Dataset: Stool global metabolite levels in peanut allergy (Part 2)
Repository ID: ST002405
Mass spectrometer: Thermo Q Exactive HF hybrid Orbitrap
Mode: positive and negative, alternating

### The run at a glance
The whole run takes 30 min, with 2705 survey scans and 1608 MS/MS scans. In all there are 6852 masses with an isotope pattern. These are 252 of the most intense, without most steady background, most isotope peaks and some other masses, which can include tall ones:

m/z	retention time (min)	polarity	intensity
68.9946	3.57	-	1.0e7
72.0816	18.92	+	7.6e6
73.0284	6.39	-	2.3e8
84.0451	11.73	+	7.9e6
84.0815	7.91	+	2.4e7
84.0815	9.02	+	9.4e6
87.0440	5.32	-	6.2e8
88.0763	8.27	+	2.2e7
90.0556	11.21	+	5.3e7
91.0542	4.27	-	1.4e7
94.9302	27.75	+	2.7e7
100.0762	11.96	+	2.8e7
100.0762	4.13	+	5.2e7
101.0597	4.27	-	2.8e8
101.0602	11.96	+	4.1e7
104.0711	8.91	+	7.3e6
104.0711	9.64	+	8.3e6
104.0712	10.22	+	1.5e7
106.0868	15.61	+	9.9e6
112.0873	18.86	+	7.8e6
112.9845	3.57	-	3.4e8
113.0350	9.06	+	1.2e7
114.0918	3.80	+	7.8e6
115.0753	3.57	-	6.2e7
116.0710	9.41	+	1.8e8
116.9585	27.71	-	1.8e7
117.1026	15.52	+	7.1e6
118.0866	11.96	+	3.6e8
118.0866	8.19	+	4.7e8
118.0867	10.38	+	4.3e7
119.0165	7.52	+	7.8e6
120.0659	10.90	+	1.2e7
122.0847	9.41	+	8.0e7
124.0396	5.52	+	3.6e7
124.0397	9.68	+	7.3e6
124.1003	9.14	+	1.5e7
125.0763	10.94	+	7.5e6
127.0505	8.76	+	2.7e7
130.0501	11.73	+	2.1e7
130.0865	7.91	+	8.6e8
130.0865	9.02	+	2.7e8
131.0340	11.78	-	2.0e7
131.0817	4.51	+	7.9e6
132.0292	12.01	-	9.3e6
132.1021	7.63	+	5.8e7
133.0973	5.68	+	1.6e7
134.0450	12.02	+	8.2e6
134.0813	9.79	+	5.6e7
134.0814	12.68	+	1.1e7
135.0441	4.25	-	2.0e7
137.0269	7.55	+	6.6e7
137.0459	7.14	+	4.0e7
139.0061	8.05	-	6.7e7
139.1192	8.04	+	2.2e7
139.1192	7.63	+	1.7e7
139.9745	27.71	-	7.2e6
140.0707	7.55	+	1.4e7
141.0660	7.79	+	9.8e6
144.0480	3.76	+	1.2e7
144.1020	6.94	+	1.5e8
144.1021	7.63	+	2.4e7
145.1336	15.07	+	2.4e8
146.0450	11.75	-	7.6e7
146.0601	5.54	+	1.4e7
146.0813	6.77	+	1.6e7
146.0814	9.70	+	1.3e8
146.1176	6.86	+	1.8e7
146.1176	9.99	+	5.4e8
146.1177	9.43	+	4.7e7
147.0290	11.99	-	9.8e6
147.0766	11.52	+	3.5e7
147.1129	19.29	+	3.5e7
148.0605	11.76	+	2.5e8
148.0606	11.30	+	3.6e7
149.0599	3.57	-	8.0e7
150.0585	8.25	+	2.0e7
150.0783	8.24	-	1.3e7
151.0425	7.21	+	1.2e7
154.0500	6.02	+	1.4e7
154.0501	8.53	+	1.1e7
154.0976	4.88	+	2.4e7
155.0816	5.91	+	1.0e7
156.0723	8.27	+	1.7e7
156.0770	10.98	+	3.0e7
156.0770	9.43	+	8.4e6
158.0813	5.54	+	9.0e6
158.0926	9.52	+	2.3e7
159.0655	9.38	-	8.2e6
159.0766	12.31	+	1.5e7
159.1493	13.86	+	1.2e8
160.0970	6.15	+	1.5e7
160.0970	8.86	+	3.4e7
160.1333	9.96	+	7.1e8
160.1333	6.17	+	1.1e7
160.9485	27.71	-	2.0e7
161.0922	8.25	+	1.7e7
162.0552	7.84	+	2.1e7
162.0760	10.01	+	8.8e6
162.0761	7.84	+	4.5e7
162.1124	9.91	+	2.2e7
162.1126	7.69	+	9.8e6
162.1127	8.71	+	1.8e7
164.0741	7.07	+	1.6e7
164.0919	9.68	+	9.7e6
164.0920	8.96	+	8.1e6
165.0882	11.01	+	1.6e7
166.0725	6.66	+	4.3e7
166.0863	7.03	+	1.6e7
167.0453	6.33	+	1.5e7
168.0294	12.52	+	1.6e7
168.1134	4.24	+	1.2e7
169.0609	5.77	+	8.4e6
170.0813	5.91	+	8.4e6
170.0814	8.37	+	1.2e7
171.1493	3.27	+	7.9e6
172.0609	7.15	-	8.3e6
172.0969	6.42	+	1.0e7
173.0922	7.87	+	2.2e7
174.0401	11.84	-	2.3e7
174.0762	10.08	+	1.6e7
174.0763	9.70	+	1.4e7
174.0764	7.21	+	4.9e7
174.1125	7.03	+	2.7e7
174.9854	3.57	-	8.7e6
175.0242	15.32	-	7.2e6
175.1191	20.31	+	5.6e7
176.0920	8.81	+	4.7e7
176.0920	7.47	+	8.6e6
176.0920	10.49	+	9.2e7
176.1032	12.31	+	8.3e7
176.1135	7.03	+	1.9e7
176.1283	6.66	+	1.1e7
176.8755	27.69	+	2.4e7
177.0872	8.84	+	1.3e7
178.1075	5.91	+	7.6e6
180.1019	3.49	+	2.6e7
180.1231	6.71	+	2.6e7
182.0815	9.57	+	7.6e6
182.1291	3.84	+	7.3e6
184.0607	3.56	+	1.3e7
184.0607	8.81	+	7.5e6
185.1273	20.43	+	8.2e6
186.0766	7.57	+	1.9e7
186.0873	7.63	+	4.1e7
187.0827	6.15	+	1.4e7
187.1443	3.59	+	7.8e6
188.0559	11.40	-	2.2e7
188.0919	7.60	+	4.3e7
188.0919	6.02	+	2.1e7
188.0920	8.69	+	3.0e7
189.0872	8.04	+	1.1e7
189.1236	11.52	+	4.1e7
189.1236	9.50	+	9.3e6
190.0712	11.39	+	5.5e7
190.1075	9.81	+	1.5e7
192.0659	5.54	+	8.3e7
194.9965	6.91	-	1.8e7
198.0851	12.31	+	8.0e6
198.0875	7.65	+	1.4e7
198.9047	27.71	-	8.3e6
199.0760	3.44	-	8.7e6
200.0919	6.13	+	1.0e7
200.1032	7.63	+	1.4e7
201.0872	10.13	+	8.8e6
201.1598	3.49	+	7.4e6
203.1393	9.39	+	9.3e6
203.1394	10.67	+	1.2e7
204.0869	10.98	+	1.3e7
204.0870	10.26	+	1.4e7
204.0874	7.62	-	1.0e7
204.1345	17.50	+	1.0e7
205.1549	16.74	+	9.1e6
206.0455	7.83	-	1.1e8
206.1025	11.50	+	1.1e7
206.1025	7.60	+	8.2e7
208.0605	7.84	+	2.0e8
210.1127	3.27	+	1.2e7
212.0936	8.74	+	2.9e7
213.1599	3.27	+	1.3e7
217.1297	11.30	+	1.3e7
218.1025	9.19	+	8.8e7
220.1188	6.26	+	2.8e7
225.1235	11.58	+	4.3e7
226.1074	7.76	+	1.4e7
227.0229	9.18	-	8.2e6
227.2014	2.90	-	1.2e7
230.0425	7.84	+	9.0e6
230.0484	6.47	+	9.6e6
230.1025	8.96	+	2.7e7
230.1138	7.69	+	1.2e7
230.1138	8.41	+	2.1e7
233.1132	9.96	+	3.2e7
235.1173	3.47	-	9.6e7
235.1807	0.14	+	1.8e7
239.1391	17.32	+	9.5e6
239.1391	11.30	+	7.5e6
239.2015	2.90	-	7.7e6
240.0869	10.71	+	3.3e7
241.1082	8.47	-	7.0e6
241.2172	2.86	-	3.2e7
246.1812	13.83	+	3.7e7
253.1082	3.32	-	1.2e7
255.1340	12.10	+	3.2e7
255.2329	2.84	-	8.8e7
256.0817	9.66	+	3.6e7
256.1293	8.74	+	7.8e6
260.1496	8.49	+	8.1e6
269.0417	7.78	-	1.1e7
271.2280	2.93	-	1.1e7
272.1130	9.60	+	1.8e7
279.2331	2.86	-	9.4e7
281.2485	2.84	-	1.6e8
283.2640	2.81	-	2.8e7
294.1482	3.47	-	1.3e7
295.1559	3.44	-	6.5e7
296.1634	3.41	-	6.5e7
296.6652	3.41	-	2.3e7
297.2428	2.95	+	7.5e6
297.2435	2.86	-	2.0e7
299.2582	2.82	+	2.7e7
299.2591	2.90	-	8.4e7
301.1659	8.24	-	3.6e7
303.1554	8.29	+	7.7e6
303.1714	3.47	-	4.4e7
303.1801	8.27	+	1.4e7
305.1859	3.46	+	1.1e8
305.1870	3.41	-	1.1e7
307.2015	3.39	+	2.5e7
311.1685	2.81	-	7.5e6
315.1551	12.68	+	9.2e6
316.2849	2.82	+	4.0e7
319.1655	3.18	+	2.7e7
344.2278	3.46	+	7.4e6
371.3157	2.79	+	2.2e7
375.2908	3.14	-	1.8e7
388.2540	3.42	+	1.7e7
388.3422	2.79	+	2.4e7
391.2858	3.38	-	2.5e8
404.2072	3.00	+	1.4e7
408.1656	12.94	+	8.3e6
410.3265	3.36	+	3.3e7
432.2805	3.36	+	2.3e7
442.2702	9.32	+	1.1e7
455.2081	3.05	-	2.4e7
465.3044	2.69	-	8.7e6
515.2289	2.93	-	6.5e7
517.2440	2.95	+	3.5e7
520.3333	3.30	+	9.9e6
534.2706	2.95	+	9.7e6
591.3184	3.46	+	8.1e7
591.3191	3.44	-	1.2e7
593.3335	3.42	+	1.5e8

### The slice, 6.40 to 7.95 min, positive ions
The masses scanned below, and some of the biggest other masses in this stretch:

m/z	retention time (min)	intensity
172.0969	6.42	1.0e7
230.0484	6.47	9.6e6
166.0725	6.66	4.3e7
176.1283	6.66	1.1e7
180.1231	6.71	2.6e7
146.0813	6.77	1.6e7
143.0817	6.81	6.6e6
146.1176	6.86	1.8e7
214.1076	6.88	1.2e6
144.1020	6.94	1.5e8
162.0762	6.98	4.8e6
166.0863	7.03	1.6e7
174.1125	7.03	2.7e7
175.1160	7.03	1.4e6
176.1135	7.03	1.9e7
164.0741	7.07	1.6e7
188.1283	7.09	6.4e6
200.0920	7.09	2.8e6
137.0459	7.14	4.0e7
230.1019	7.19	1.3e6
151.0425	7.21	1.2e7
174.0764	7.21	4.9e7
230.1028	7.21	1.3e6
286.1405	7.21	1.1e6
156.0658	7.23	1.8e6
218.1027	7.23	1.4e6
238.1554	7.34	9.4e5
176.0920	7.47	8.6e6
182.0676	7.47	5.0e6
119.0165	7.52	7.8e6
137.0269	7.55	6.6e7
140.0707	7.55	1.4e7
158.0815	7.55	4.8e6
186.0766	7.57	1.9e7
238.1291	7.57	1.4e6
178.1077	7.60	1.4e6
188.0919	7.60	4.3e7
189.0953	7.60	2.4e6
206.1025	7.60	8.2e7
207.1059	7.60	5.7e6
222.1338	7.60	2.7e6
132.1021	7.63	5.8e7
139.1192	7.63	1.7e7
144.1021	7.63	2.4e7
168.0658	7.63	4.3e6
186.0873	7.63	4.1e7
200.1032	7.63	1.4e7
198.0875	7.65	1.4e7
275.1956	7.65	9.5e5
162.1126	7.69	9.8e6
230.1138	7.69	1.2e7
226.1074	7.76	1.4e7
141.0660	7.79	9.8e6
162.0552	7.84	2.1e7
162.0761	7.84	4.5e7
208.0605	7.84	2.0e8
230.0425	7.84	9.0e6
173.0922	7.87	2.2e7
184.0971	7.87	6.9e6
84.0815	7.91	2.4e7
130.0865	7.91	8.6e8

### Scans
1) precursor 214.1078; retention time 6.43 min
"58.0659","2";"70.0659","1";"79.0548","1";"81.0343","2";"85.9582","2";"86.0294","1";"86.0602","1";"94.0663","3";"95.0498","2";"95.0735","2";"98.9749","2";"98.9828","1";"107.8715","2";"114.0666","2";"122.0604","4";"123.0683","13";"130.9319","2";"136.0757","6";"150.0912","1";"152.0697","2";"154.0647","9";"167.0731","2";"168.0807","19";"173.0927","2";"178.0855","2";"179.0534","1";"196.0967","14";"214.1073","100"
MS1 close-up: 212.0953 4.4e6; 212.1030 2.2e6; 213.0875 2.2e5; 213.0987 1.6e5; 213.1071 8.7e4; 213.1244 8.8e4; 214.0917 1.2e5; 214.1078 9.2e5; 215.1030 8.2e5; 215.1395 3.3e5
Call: Best ion formula, uncertain: C10H16NO4+. Estimated probability 0.80.

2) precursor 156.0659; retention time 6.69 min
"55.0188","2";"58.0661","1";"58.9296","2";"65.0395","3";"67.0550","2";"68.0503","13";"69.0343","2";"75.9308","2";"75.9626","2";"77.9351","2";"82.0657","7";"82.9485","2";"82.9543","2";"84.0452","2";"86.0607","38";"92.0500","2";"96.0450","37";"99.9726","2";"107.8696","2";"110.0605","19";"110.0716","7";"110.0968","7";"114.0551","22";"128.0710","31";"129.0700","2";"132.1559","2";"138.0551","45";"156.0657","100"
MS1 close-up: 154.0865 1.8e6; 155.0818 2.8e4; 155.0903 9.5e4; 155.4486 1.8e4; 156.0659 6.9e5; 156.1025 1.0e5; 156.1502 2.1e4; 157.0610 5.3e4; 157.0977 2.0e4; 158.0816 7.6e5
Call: Ion formula C7H10NO3+; adduct and structure open. Estimated probability 1.00.
Ranked candidates for C7H11NO4 [M+H-H2O]+: 8% 4-amino-5,6-dioxoheptanoic acid, CC(=O)C(=O)C(N)CCC(=O)O; 3% CC(=O)C(=O)NCCCC(=O)O (in silico); 89% other

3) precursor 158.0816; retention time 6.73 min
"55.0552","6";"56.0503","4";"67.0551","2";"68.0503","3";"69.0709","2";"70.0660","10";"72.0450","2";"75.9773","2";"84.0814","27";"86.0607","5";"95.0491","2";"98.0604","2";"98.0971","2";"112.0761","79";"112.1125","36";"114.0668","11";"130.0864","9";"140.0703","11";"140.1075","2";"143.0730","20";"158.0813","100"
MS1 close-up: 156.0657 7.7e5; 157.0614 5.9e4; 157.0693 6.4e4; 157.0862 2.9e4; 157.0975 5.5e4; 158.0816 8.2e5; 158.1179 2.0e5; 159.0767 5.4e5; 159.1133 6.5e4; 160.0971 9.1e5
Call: Ion formula C7H12NO3+; adduct and structure open. Estimated probability 1.00.

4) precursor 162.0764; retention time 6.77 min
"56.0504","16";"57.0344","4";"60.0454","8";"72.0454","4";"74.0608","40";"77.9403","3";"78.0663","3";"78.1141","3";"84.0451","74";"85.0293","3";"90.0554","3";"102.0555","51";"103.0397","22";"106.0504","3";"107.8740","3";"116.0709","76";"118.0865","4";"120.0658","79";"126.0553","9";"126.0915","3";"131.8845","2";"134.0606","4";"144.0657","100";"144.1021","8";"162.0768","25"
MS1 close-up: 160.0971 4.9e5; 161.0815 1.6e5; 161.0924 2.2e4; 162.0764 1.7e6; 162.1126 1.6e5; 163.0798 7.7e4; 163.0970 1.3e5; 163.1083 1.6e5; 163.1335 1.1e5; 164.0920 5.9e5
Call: Likely formula C6H11NO4 ([M+H]+, ion C6H12NO4+). Estimated probability 0.92.

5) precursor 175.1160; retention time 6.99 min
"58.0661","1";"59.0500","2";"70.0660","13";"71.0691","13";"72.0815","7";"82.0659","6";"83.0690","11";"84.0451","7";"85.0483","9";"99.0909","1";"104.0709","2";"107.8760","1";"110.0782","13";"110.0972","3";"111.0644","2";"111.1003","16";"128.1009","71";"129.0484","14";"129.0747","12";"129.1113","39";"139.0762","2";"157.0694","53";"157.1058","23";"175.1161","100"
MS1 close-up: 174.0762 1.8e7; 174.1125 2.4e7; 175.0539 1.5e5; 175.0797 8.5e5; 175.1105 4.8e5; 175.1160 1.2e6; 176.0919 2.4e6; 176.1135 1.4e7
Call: Ion formula C8H16NO3+; adduct and structure open. What was isolated is the M+1 isotope of that ion. The spectrum may be mixed.

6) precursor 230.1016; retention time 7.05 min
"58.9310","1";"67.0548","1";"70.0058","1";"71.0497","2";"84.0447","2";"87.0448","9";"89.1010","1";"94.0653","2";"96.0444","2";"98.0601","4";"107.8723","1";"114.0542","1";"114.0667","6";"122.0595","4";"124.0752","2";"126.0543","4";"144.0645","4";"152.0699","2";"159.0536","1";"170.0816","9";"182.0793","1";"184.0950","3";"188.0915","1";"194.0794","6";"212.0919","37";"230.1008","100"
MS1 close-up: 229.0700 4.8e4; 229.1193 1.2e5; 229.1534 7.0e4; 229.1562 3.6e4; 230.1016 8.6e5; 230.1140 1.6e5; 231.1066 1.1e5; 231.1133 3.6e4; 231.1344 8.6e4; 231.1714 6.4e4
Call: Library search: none. Formula: undetermined. Losses from the precursor: H2O to 212.0919, C2H4O2 to 170.0816, C5H8O4 to 98.0601. By mass alone: 170.0816 C8H12NO3+, 98.0601 C5H8NO+, 87.0448 C4H7O2+, 71.0497 C4H7O+.

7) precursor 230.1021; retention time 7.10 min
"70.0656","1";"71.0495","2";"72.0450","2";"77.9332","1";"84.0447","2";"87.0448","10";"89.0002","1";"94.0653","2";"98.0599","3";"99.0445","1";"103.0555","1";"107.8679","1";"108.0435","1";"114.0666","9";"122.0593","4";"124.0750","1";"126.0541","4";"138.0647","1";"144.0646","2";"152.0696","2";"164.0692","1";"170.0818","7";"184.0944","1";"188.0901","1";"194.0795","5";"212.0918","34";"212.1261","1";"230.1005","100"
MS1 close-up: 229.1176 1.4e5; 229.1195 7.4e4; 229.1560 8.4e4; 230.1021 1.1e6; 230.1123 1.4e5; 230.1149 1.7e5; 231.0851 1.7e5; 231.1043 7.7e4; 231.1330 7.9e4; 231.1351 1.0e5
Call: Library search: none. Formula: undetermined. Losses from the precursor: H2O to 212.0918, C2H4O2 to 170.0818, C5H8O4 to 98.0599. By mass alone: 170.0818 C8H12NO3+, 114.0666 C4H8N3O+, 94.0653 C6H8N+, 87.0448 C4H7O2+, 72.0450 C3H6NO+.

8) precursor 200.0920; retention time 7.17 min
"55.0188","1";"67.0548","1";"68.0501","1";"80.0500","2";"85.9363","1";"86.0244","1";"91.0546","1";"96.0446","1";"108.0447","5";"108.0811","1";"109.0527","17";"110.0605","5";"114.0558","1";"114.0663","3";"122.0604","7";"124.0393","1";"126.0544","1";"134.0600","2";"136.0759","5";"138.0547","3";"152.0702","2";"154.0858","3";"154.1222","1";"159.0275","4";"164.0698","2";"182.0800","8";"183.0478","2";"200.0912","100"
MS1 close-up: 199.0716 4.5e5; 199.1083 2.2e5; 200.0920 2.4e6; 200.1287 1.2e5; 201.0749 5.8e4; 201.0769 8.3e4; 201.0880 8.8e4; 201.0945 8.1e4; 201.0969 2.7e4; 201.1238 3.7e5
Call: Likely formula C9H13NO4 ([M+H]+, ion C9H14NO4+). Estimated probability 0.93.

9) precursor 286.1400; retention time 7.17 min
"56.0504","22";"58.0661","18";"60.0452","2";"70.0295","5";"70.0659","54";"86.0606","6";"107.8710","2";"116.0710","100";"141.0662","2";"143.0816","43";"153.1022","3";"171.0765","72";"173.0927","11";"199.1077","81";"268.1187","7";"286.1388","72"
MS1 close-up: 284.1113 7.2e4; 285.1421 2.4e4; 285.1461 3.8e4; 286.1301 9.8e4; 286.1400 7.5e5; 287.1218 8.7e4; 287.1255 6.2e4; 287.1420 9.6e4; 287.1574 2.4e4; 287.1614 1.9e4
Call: Likely formula C12H19N3O5 ([M+H]+, ion C12H20N3O5+). Estimated probability 0.86.
Ranked candidates: 6% CC=C(NC(=O)C(N)CO)C(=O)N1CCCC1C(=O)O as [M+H]+ (in silico); 6% Ser-Thr-Pro, CC(O)C(NC(=O)C(N)CO)C(=O)N1CCCC1C(=O)O as [M+H-H2O]+; 88% other

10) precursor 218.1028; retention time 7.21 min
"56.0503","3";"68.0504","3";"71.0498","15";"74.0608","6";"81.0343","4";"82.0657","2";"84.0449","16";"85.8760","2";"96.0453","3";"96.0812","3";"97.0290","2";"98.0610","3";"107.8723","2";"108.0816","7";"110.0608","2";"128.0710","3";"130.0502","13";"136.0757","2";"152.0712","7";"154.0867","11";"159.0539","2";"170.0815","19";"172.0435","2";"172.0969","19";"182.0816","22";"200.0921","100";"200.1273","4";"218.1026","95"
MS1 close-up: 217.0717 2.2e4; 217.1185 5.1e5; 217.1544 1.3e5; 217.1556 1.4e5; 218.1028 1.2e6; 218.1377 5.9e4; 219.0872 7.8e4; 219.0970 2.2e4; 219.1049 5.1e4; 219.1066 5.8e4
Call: Likely formula C9H15NO5 ([M+H]+, ion C9H16NO5+). Estimated probability 0.76.

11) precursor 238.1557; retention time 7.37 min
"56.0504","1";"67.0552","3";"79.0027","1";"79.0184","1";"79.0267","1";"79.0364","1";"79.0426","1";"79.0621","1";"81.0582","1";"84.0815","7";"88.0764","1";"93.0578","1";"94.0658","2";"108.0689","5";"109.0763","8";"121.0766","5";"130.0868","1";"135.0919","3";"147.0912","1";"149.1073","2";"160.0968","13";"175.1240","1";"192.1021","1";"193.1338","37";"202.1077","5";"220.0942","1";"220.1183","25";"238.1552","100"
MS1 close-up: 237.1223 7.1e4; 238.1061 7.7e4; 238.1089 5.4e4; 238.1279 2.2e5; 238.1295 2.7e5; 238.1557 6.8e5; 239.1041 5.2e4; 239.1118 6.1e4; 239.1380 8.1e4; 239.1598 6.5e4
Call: Ion formula C12H20N3O2+; adduct and structure open. Estimated probability 0.93. Likely class: Carboxylic acids and derivatives.

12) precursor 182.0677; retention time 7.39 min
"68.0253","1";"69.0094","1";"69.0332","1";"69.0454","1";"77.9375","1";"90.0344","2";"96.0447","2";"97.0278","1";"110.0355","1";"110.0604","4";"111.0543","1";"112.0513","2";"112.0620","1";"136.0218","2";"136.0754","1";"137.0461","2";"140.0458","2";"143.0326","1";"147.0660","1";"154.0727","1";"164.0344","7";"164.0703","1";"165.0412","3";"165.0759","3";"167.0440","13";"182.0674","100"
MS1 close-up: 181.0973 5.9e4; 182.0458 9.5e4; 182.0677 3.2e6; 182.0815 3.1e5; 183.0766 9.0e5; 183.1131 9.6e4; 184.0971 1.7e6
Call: Likely formula C6H7N5O2 ([M+H]+, ion C6H8N5O2+). Estimated probability 0.95. Likely class: Imidazopyrimidines.
Ranked candidates for C6H7N5O2 [M+H]+: 8% 2-imino-7-methyl-3H-purine-6,8-diol, Cn1c(=O)[nH]c2[nH]c(N)nc(=O)c21; 6% 2-amino-8-methoxy-1,7-dihydropurin-6-one, COc1nc2nc(N)[nH]c(=O)c2[nH]1; 3% 2-amino-6-methoxy-7,9-dihydropurin-8-one, COc1nc(N)nc2[nH]c(=O)[nH]c12; 83% other

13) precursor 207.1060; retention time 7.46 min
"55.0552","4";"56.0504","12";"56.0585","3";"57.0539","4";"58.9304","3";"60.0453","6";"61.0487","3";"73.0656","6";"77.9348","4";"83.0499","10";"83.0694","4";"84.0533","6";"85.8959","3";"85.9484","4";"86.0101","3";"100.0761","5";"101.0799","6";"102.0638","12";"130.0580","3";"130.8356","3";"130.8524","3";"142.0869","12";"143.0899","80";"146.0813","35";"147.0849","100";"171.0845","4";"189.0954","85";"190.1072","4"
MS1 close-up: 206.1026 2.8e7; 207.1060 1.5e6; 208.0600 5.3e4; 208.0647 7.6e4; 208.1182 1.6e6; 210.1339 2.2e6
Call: Ion formula C8H16NO5+; adduct and structure open. What was isolated is the M+1 isotope of that ion.

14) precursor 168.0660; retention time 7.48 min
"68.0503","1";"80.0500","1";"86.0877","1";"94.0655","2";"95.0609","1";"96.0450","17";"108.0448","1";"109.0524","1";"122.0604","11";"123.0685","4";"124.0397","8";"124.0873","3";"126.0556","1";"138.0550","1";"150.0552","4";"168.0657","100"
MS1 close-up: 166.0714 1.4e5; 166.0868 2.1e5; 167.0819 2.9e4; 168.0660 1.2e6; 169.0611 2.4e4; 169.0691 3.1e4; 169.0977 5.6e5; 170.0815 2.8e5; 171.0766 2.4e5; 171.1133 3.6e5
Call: Tentatively 2-(4-oxo-1-pyridinyl)propanoic acid, CC(C(=O)O)n1ccc(=O)cc1 (C8H9NO3, [M+H]+). Estimated probability 0.59.
Ranked candidates: 59% 2-(4-oxo-1-pyridinyl)propanoic acid, CC(C(=O)O)n1ccc(=O)cc1 as [M+H]+; 8% 2-(3-hydroxypyridin-1-ium-1-yl)propanoic acid, CC(C(=O)O)[n+]1cccc(O)c1 as [M+H]+; 33% other

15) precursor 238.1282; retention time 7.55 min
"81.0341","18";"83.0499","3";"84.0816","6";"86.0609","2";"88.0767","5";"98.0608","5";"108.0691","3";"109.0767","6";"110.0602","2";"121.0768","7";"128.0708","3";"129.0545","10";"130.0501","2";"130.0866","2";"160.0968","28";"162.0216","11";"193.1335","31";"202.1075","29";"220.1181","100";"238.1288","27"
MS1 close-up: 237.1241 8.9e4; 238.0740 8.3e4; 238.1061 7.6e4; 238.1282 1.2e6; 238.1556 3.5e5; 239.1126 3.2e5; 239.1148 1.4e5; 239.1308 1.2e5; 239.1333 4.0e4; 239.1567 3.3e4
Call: Likely formula C9H19NO6 ([M+H]+, ion C9H20NO6+). Estimated probability 0.98. Likely class: Organooxygen compounds.

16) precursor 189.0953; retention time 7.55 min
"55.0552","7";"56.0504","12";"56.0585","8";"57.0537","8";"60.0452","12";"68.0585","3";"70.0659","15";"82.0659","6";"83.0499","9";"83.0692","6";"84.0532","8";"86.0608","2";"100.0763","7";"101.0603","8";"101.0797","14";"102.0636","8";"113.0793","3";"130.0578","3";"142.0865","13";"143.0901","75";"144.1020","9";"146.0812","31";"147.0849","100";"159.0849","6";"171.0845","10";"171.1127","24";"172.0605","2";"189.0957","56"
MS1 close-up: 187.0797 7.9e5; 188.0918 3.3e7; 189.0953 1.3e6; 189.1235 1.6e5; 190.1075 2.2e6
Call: Ion formula C8H14NO4+; adduct and structure open. What was isolated is the M+1 isotope of that ion.

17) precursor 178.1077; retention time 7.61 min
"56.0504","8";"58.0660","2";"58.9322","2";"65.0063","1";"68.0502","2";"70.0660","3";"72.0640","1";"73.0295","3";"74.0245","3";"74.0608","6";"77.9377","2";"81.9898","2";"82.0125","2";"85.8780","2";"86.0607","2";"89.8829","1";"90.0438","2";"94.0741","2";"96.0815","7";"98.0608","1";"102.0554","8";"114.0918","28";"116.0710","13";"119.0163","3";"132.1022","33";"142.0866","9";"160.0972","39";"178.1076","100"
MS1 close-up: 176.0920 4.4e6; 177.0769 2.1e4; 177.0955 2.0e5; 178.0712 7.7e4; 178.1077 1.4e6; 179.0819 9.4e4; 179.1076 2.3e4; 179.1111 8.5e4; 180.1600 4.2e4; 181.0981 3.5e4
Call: Likely formula C7H15NO4 ([M+H]+, ion C7H16NO4+). Estimated probability 0.98. Likely class: Carboxylic acids and derivatives.
Ranked candidates for C7H15NO4 [M+H]+: 7% CC(O)CNC(C(=O)O)C(C)O; 7% CC(CO)NC(C(=O)O)C(C)O; 86% other

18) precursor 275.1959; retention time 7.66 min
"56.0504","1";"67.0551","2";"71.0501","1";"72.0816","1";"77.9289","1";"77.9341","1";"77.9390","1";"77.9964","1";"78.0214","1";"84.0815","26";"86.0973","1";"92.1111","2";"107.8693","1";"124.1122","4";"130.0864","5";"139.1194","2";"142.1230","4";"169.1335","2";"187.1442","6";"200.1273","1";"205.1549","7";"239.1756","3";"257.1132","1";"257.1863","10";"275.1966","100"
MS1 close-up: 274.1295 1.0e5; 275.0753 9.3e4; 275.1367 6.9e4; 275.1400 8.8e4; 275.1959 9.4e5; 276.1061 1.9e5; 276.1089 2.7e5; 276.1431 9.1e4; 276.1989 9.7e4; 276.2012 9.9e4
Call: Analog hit: a known compound | CC(=O)NC(CCCCNC(C)CO)C(=O)O | [M+H]+ | delta +28.0313 | +C2H4. That gives C13H26N2O4 ([M+H]+). Treat the relationship as a lead only.

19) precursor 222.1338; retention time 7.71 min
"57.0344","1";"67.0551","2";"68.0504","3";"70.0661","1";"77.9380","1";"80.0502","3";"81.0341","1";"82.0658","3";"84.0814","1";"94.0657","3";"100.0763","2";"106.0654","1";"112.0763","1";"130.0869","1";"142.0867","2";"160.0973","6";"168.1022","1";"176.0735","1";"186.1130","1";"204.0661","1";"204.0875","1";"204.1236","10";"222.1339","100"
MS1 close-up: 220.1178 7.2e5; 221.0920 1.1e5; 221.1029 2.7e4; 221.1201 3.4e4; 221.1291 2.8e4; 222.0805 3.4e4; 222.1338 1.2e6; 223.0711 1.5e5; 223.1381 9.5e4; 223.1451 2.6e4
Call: Likely formula C9H19NO5 ([M+H]+, ion C9H20NO5+). Estimated probability 1.00.

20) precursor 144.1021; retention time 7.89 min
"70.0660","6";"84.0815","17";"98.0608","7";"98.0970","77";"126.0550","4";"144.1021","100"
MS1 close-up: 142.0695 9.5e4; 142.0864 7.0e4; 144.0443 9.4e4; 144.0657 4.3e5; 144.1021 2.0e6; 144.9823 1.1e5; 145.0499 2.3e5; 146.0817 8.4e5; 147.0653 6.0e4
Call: Ion formula C7H14NO2+; adduct and structure open. Estimated probability 1.00.

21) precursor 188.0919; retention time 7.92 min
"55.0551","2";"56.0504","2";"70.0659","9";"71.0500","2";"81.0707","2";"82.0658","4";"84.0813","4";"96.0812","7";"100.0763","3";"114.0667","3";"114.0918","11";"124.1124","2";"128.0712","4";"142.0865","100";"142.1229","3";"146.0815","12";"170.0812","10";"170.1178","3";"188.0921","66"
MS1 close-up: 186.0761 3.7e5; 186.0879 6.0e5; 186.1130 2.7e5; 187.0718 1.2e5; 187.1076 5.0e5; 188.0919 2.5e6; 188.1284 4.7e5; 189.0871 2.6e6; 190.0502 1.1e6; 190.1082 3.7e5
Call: Likely formula C8H13NO4 ([M+H]+, ion C8H14NO4+). Estimated probability 0.80. Likely class: Carboxylic acids and derivatives.

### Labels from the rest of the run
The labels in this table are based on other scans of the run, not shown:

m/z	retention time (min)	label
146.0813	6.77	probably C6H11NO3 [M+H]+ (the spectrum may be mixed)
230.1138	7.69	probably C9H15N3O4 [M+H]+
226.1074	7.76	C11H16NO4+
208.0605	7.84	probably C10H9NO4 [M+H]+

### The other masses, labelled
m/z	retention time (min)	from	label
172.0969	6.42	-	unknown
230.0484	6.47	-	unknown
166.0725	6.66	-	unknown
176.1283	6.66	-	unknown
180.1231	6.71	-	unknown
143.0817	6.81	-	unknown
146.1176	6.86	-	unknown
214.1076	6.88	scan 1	tentatively C10H16NO4+
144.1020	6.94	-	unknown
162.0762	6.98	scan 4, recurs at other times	probably C6H11NO4 [M+H]+ (perhaps background, or a peak's tail)
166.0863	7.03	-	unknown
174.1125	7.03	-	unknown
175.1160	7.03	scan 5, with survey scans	probably an isotope peak of 174.1125
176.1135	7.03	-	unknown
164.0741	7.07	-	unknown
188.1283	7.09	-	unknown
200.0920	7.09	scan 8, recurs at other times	probably C9H13NO4 [M+H]+ (perhaps background, or a peak's tail)
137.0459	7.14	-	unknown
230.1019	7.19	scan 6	unknown
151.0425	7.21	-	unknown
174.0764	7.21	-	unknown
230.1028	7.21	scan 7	unknown
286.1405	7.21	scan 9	probably C12H19N3O5 [M+H]+
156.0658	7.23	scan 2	C7H10NO3+
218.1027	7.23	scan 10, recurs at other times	probably C9H15NO5 [M+H]+ (perhaps background, or a peak's tail)
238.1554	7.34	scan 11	C12H20N3O2+
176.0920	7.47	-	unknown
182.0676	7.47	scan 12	probably C6H7N5O2 [M+H]+
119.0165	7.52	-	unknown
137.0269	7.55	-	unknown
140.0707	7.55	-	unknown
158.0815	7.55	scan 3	C7H12NO3+
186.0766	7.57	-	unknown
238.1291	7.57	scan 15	probably C9H19NO6 [M+H]+
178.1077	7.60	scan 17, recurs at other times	probably C7H15NO4 [M+H]+ (perhaps background, or a peak's tail)
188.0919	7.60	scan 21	probably C8H13NO4 [M+H]+
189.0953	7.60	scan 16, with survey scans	probably an isotope peak of 188.0919
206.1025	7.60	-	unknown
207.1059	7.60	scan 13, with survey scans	probably an isotope peak of 206.1025
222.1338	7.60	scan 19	probably C9H19NO5 [M+H]+
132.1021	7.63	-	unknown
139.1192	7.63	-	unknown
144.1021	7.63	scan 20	C7H14NO2+
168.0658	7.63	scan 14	tentatively 2-(4-oxo-1-pyridinyl)propanoic acid, C8H9NO3 [M+H]+
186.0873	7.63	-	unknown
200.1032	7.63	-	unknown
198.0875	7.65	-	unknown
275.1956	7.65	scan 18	probably C13H26N2O4 [M+H]+
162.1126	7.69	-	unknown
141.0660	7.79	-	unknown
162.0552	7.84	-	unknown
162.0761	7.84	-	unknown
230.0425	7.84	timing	probably [M+Na]+ of the molecule that gives 208.0605 (C10H9NO4)
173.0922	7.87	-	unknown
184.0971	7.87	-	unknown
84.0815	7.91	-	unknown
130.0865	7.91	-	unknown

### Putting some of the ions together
- At 7.84 min, 2 masses probably come from one molecule, C10H9NO4: 208.0605 [M+H]+ and 230.0425 [M+Na]+.